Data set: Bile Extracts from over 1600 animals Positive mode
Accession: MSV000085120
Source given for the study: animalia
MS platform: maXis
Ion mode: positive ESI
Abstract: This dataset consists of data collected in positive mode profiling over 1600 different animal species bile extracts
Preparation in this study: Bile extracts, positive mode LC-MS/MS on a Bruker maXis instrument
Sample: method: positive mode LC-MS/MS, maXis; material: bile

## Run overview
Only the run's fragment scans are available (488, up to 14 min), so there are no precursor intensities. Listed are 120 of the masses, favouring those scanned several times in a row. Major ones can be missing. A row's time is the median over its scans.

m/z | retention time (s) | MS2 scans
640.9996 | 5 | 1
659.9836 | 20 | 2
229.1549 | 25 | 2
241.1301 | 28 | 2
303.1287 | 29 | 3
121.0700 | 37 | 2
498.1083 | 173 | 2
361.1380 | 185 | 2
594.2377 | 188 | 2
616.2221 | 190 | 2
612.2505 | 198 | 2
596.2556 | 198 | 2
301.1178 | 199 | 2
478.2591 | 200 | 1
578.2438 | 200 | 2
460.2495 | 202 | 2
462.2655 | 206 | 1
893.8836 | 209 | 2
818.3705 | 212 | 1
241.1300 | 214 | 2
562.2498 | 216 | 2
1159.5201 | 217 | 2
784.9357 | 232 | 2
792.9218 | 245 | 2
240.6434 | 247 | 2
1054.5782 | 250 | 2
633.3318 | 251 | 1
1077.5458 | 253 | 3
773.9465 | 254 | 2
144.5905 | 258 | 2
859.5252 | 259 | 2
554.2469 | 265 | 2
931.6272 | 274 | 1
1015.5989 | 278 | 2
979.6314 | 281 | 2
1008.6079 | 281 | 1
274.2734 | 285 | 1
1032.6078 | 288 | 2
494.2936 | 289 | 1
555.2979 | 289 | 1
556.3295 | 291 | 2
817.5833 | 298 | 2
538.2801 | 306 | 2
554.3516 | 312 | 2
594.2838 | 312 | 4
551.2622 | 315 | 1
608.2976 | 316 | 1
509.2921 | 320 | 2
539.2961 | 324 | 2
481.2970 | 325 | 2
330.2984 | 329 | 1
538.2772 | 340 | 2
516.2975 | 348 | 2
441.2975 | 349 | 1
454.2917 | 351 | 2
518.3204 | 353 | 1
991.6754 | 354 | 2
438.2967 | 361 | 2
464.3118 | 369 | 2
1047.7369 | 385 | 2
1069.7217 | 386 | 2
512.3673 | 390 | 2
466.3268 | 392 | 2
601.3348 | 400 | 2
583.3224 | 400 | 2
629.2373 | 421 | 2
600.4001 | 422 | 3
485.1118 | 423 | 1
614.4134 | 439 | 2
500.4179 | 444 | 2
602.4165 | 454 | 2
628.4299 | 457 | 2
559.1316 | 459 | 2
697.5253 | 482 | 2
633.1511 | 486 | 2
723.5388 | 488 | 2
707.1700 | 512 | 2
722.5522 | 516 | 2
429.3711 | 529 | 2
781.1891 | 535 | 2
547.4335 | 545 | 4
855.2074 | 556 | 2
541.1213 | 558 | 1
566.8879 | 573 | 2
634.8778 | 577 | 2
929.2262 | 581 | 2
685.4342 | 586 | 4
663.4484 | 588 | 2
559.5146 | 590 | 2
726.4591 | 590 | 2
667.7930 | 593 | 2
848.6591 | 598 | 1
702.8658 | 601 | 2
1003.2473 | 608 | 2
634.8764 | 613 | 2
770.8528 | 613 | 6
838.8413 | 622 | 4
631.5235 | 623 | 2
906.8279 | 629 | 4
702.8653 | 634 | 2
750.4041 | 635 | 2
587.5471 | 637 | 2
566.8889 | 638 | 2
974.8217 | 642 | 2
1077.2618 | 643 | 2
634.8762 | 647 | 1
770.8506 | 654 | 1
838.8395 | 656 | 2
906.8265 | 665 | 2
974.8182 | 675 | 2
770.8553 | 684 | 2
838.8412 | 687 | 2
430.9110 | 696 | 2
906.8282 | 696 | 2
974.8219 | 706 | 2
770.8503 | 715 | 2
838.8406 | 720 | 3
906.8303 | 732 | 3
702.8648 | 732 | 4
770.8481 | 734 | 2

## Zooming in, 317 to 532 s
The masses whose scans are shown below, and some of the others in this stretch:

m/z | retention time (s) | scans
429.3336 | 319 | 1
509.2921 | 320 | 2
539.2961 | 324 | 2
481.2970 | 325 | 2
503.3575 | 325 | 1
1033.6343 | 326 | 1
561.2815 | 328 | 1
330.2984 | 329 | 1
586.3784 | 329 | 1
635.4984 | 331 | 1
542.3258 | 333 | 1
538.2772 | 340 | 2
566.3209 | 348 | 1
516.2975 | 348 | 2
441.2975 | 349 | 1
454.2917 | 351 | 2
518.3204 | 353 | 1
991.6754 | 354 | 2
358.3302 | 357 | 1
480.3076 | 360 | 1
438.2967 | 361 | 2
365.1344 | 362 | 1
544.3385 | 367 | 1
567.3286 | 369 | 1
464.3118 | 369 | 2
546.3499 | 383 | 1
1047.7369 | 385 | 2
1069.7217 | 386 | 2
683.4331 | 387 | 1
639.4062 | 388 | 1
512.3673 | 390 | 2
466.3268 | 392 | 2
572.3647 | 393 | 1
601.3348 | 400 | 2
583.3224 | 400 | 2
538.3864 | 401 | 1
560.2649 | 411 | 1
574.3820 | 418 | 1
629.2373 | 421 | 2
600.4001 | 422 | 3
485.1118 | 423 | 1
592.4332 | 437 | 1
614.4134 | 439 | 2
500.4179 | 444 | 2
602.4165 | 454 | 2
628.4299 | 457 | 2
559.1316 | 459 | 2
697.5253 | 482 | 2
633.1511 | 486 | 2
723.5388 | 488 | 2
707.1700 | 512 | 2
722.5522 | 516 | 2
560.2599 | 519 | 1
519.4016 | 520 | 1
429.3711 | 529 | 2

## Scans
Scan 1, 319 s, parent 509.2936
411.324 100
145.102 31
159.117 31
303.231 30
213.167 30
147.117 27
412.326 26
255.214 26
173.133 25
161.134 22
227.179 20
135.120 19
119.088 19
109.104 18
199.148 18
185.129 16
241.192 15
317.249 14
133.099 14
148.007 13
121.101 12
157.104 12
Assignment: Level 3: related to the [M+H-2H2O]+ ion of CARP toxin, CC(CCCC(CO)COS(=O)(=O)O)C1CCC2C3C(O)CC4CC(O)CCC4(C)C3CC(O)C12C, with +C (+12.0000 Da). Ion formula C28H45O6S+. Treat the relationship as a lead only.
Fragment ions:
- 411.324: C28H43O2+ (H2O4S lost)
- 317.249: C21H33O2+ (C7H12O4S lost)
- 303.231: C20H31O2+
- 255.214: C16H31S+
- 227.179: C17H23+
- 213.167: C13H25S+
- 199.148: C15H19+
- 173.133: C13H17+
- 161.134: C12H17+
- 159.117: C12H15+
- 157.104: C9H17S+
- 147.117: C11H15+
- 145.102: C11H13+
- 121.101: C9H13+
- 119.088: C6H15S+

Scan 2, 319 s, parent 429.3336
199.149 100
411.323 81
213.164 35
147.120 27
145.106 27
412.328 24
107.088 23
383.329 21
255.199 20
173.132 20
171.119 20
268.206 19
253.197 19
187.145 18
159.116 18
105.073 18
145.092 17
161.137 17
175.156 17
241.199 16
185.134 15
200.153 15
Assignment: Ion formula C28H45O3+; adduct and structure open.

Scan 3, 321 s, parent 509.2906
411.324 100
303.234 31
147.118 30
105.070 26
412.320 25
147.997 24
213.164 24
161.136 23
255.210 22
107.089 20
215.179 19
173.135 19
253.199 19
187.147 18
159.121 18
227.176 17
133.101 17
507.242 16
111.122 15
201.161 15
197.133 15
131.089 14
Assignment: Tentative composition C28H45O6S+. This scan alone may not settle the call.
Fragment ions:
- 411.324: C28H43O2+ (H2O4S lost)
- 255.210: C19H27+
- 253.199: C16H29S+
- 215.179: C16H23+
- 213.164: C16H21+
- 197.133: C15H17+
- 187.147: C14H19+
- 161.136: C9H21S+
- 159.121: C9H19S+
- 147.118: C11H15+
- 133.101: C10H13+
- 131.089: C7H15S+
- 105.070: C8H9+

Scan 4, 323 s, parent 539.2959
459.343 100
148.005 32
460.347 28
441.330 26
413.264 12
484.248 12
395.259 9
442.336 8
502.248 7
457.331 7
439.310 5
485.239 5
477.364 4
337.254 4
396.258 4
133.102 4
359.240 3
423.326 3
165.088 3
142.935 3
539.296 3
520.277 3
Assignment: Ion C27H48NaO7S+, likely [M+Na]+ of C27H48O7S; structure open. This scan alone may not settle the call.
Fragment ions:
- 459.343: C27H48NaO4+ (SO3 lost)
- 457.331: C27H46NaO4+ (H2O3S lost)

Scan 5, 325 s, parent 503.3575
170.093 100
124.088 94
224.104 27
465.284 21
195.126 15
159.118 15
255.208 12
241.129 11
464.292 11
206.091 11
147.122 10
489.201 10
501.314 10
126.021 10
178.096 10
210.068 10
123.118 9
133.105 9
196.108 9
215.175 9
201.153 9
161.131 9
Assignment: Low-mass fragments fit 159.118 C12H15+, 123.118 C9H15+.

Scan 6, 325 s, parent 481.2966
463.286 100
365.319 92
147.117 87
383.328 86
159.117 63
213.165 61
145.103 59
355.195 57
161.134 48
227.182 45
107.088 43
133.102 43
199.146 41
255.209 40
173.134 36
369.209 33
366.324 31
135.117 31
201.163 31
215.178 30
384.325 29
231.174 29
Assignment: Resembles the [M+H-2H2O]+ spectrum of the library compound (CC(CCCC(C)(O)COS(=O)(=O)O)C1CCC2C3C(O)CC4CC(O)CCC4(C)C3CC(O)C12C, m/z 497.2931); the precursor differs by -O. That gives C27H45O5S+. The formula is firmer than the structure.
Fragment ions:
- 463.286: C27H43O4S+ (H2O lost)
- 215.178: C16H23+
- 213.165: C16H21+
- 201.163: C15H21+
- 173.134: C13H17+
- 161.134: C12H17+
- 159.117: C12H15+
- 147.117: C11H15+
- 135.117: C10H15+
- 133.102: C10H13+

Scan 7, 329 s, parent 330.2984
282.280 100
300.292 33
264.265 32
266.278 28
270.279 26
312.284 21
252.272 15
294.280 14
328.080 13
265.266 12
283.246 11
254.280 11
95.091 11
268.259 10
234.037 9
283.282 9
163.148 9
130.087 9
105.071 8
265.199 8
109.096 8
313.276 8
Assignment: Ion formula C19H40NO3+; adduct and structure open. This scan alone may not settle the call.
Fragment ions:
- 313.276: C19H37O3+ (NH3 lost)
- 300.292: C18H38NO2+ (CH2O lost)
- 294.280: C19H36NO+ (2 H2O lost)
- 282.280: C18H36NO+ (CH4O2 lost)
- 270.279: C17H36NO+ (C2H4O2 lost)
- 163.148: C12H19+
- 130.087: C6H12NO2+
- 105.071: C8H9+

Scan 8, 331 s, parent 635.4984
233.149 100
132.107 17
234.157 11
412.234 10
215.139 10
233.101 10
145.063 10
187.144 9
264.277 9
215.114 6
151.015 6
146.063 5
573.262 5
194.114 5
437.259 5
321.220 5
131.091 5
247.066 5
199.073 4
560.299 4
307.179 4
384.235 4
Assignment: Tentative composition C37H67N2O6+.
Fragment ions:
- 233.149: C10H21N2O4+
- 233.101: C10H17O6+
- 215.139: C10H19N2O3+
- 199.073: C8H11N2O4+
- 187.144: C9H19N2O2+

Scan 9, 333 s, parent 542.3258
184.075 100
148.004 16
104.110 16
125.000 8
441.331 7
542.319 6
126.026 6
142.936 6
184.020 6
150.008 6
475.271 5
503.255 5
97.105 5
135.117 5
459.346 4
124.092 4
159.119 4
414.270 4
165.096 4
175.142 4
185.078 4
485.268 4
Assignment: Tentatively the lipid LPC 20:5 (C28H48NO7P, [M+H]+).
Fragment ions:
- 135.117: C10H15+
- 125.000: C2H6O4P+

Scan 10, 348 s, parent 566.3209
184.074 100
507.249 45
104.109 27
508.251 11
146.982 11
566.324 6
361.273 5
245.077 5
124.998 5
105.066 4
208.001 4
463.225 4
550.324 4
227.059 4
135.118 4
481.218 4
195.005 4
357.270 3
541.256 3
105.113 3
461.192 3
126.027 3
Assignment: Ion formula C28H50NNaO7P+; adduct and structure open.
Fragment ions:
- 566.324: C28H50NNaO7P+ (precursor)
- 507.249: C25H41NaO7P+ (C3H9N lost)
- 463.225: C23H37NaO6P+ (C5H13NO lost)
- 146.982: C2H5NaO4P+
- 104.109: C5H14NO+

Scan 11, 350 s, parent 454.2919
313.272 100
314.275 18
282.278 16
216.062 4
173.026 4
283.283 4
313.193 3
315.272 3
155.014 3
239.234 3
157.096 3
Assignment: Lipid: LPE 16:0 (C21H44NO7P, [M+H]+). Branching and the place of the chain on the backbone are not determined.
Fragment ions:
- 313.272: C19H37O3+ (C2H8NO4P lost)
- 282.278: C18H36NO+ (C3H9O6P lost)
- 216.062: C5H15NO6P+

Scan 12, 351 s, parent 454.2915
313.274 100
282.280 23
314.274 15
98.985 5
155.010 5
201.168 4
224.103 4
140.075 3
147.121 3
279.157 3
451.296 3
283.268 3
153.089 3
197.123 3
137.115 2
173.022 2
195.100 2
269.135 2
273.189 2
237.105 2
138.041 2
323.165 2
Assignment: lysophosphatidylethanolamine; LPE 16:0; C21H44NO7P; [M+H]+. The spectrum gives chain length, not branching or attachment site.
Fragment ions:
- 313.274: C19H37O3+ (C2H8NO4P lost)
- 282.280: C18H36NO+ (C3H9O6P lost)
- 155.010: C3H8O5P+
- 98.985: H4O4P+

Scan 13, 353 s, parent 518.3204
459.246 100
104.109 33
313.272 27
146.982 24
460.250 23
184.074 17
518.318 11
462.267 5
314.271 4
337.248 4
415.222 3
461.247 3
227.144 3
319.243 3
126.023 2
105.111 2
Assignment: Lipid LPC 16:0 (C24H50NO7P, [M+Na]+); chains and positions are not fixed.
Fragment ions:
- 518.318: C24H50NNaO7P+ (precursor)
- 459.246: C21H41NaO7P+ (C3H9N lost)
- 314.271: C18H36NO3+
- 313.272: C19H37O3+
- 146.982: C2H5NaO4P+
- 104.109: C5H14NO+

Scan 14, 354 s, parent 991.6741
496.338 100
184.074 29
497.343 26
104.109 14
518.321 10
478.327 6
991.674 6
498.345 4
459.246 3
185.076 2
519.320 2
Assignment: Comes out with scan 13, and the two masses fit one molecule, C24H50NO7P, as [M+Na]+ there and [2M+H]+ here. So this ion is probably C48H101N2O14P2+.
Fragment ions:
- 991.674: C48H101N2O14P2+ (precursor)
- 184.074: C5H15NO4P+
- 104.109: C5H14NO+

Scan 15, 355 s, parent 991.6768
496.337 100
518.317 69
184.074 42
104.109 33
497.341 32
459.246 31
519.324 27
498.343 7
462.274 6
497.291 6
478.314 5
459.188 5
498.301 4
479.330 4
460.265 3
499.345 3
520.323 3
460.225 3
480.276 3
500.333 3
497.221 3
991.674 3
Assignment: Appears at about the same time as scan 13, and together they fit one molecule, C24H50NO7P, as [M+Na]+ there and [2M+H]+ here. The ion is then C48H101N2O14P2+.
Fragment ions:
- 991.674: C48H101N2O14P2+ (precursor)
- 184.074: C5H15NO4P+

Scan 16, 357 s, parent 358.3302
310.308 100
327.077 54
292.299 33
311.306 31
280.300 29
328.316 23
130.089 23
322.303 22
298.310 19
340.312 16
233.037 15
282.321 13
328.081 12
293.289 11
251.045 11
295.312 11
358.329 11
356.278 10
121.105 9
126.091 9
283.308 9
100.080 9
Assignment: Tentative composition C21H44NO3+.

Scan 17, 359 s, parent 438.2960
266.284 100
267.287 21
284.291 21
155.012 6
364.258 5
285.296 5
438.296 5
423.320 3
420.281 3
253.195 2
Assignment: Ion C21H45NO6P+, likely [M+H]+ of C21H44NO6P; structure open.
Fragment ions:
- 438.296: C21H45NO6P+ (precursor)
- 266.284: C18H36N+ (C3H9O6P lost)

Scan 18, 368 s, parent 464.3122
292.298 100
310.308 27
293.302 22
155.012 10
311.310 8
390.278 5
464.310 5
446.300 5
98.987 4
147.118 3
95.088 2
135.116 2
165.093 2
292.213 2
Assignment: Ion C23H47NO6P+, likely [M+H]+ of C23H46NO6P; structure open.
Fragment ions:
- 464.310: C23H47NO6P+ (precursor)
- 390.278: C20H41NO4P+ (C3H6O2 lost)
- 292.298: C20H38N+ (C3H9O6P lost)
Structure candidates for C23H46NO6P [M+H]+, most likely first:
- CCCCCC=CCC=CCCCCCCCCNCCOP(=O)(O)OCC(O)CO (in silico) (0.14)
- not listed (0.86)

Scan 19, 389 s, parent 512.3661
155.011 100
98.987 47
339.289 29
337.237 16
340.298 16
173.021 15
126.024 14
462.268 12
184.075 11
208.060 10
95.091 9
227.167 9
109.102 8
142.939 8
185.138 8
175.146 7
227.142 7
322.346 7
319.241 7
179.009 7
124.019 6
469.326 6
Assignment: Ion C25H55NO7P+, likely [M+H]+ of C25H54NO7P; structure open. This scan alone may not settle the call.
Fragment ions:
- 322.346: C22H44N+
- 319.241: C17H36O3P+ (C8H19NO4 lost)
- 179.009: C5H8O5P+
- 173.021: C3H10O6P+
- 155.011: C3H8O5P+
- 109.102: C8H13+
Structure candidates for C25H54NO7P [M+H]+, most likely first:
- 1-O-(2-methoxyhexadecyl)-glycerol-3-phosphocholine, CCCCCCCCCCCCCCC(COCC(O)COP(=O)([O-])OCC[N+](C)(C)C)OC (0.34)
- not listed (0.66)

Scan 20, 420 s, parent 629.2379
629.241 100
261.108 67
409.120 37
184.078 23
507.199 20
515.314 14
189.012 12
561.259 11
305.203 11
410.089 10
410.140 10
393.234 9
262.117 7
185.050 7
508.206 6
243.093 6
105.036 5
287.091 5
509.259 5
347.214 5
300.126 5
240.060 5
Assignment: Tentative composition C34H38NaO10+. This scan alone may not settle the call.

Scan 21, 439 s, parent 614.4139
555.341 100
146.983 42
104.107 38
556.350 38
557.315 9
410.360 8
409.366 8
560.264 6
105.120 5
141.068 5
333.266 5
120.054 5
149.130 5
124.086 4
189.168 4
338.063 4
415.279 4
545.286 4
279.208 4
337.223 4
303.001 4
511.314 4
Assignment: Probably LPC 23:1, C31H62NO7P, as [M+Na]+.
Fragment ions:
- 555.341: C28H53NaO7P+ (C3H9N lost)
- 410.360: C23H49NNaO3+
- 104.107: C5H14NO+

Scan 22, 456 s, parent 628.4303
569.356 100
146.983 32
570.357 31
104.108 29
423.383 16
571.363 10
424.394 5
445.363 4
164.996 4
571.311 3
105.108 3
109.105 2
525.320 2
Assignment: Lipid LPC 24:1 (C32H64NO7P, [M+Na]+); chains and positions are not fixed.
Fragment ions:
- 569.356: C29H55NaO7P+ (C3H9N lost)
- 146.983: C2H5NaO4P+
- 104.108: C5H14NO+

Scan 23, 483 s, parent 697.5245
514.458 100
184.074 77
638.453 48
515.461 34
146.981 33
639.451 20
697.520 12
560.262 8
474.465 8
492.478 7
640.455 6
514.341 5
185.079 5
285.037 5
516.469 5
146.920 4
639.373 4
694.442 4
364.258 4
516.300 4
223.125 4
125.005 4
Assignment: Ion C37H75N2NaO6P+, likely [M+Na]+ of C37H75N2O6P; structure open.
Fragment ions:
- 697.520: C37H75N2NaO6P+ (precursor)
- 639.451: C33H65N2NaO6P+ (C4H10 lost)
- 638.453: C34H66NNaO6P+ (C3H9N lost)

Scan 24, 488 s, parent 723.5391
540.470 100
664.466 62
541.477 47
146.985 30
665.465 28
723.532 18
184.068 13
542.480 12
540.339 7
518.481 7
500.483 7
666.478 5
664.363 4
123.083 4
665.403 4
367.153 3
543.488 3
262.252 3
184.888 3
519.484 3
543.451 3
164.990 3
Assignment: Ion C39H77N2NaO6P+, likely [M+Na]+ of C39H77N2O6P; structure open.
Fragment ions:
- 665.465: C35H67N2NaO6P+ (C4H10 lost)
- 664.466: C36H68NNaO6P+ (C3H9N lost)
- 146.985: C4H4O4P+

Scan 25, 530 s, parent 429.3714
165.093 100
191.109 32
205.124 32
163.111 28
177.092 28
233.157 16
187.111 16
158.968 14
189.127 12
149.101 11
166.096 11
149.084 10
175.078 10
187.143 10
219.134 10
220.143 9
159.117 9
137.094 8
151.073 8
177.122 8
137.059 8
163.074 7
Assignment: Ion formula C29H49O2+; adduct and structure open.
Fragment ions:
- 205.124: C13H17O2+
- 191.109: C12H15O2+
- 189.127: C13H17O+
- 187.111: C13H15O+
- 177.092: C11H13O2+
- 165.093: C10H13O2+
- 163.111: C11H15O+
- 159.117: C12H15+

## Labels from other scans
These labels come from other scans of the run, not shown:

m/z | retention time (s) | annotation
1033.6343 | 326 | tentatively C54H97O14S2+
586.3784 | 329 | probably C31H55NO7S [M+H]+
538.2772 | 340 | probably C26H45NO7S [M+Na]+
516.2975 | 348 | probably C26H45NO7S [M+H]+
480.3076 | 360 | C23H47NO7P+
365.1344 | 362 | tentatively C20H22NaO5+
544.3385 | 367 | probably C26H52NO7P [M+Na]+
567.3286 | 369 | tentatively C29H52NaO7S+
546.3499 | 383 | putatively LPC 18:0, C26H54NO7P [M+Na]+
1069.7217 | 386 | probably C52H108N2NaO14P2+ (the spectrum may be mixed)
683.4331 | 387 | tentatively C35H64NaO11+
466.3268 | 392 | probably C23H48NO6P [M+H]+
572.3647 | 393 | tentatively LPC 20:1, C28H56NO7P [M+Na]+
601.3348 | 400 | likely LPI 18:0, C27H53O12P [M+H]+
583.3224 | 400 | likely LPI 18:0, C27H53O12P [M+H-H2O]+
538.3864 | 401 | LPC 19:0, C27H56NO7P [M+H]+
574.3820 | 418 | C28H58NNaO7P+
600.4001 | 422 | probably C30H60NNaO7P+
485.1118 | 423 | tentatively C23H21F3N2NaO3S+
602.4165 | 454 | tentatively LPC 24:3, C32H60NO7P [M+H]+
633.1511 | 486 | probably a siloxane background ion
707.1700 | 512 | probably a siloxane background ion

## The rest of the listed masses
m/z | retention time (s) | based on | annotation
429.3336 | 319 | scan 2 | probably C28H45O3+
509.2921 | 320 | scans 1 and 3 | C28H45O6S+
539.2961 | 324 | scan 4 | probably C27H48O7S [M+Na]+
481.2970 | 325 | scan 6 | C27H45O5S+
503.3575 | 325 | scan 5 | unknown
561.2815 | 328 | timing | probably [M+2Na-H]+ of the molecule that gives 539.2961 (C27H48O7S)
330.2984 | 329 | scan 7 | probably C19H40NO3+
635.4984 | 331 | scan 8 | tentatively C37H67N2O6+
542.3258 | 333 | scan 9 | tentatively LPC 20:5, C28H48NO7P [M+H]+
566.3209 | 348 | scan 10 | C28H50NNaO7P+
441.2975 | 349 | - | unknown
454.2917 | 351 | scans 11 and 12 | LPE 16:0, C21H44NO7P [M+H]+
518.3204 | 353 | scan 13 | LPC 16:0, C24H50NO7P [M+Na]+
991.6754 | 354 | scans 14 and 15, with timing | probably [2M+H]+ of the molecule that gives 518.3204 (LPC 16:0)
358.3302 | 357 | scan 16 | tentatively C21H44NO3+
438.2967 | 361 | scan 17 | probably C21H44NO6P [M+H]+
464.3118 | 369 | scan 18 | probably C23H46NO6P [M+H]+
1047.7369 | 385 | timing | probably [2M+H]+ of the molecule that gives 546.3499 (putatively LPC 18:0)
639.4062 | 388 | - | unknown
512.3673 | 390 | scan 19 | probably C25H54NO7P [M+H]+
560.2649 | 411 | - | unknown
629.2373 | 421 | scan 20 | tentatively C34H38NaO10+
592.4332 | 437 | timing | probably [M+H]+ of the molecule that gives 614.4134 (likely LPC 23:1)
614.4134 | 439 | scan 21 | likely LPC 23:1, C31H62NO7P [M+Na]+
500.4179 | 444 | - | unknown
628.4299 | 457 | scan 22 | LPC 24:1, C32H64NO7P [M+Na]+
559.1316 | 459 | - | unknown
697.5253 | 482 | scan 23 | probably C37H75N2O6P [M+Na]+
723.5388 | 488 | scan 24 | probably C39H77N2O6P [M+Na]+
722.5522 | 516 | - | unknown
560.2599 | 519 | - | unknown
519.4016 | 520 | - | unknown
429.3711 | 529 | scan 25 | C29H49O2+

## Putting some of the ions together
- At 324 s, 2 masses probably come from one molecule, C27H48O7S: 539.2961 [M+Na]+ and 561.2815 [M+2Na-H]+.
- At 353 s, 2 masses probably come from one molecule, LPC 16:0 (C24H50NO7P): 518.3204 [M+Na]+ and 991.6754 [2M+H]+.
- At 383 s, 2 masses probably come from one molecule, putatively LPC 18:0 (C26H54NO7P): 546.3499 [M+Na]+ and 1047.7369 [2M+H]+.
- At 439 s, 2 masses probably come from one molecule, likely LPC 23:1 (C31H62NO7P): 614.4134 [M+Na]+ and 592.4332 [M+H]+.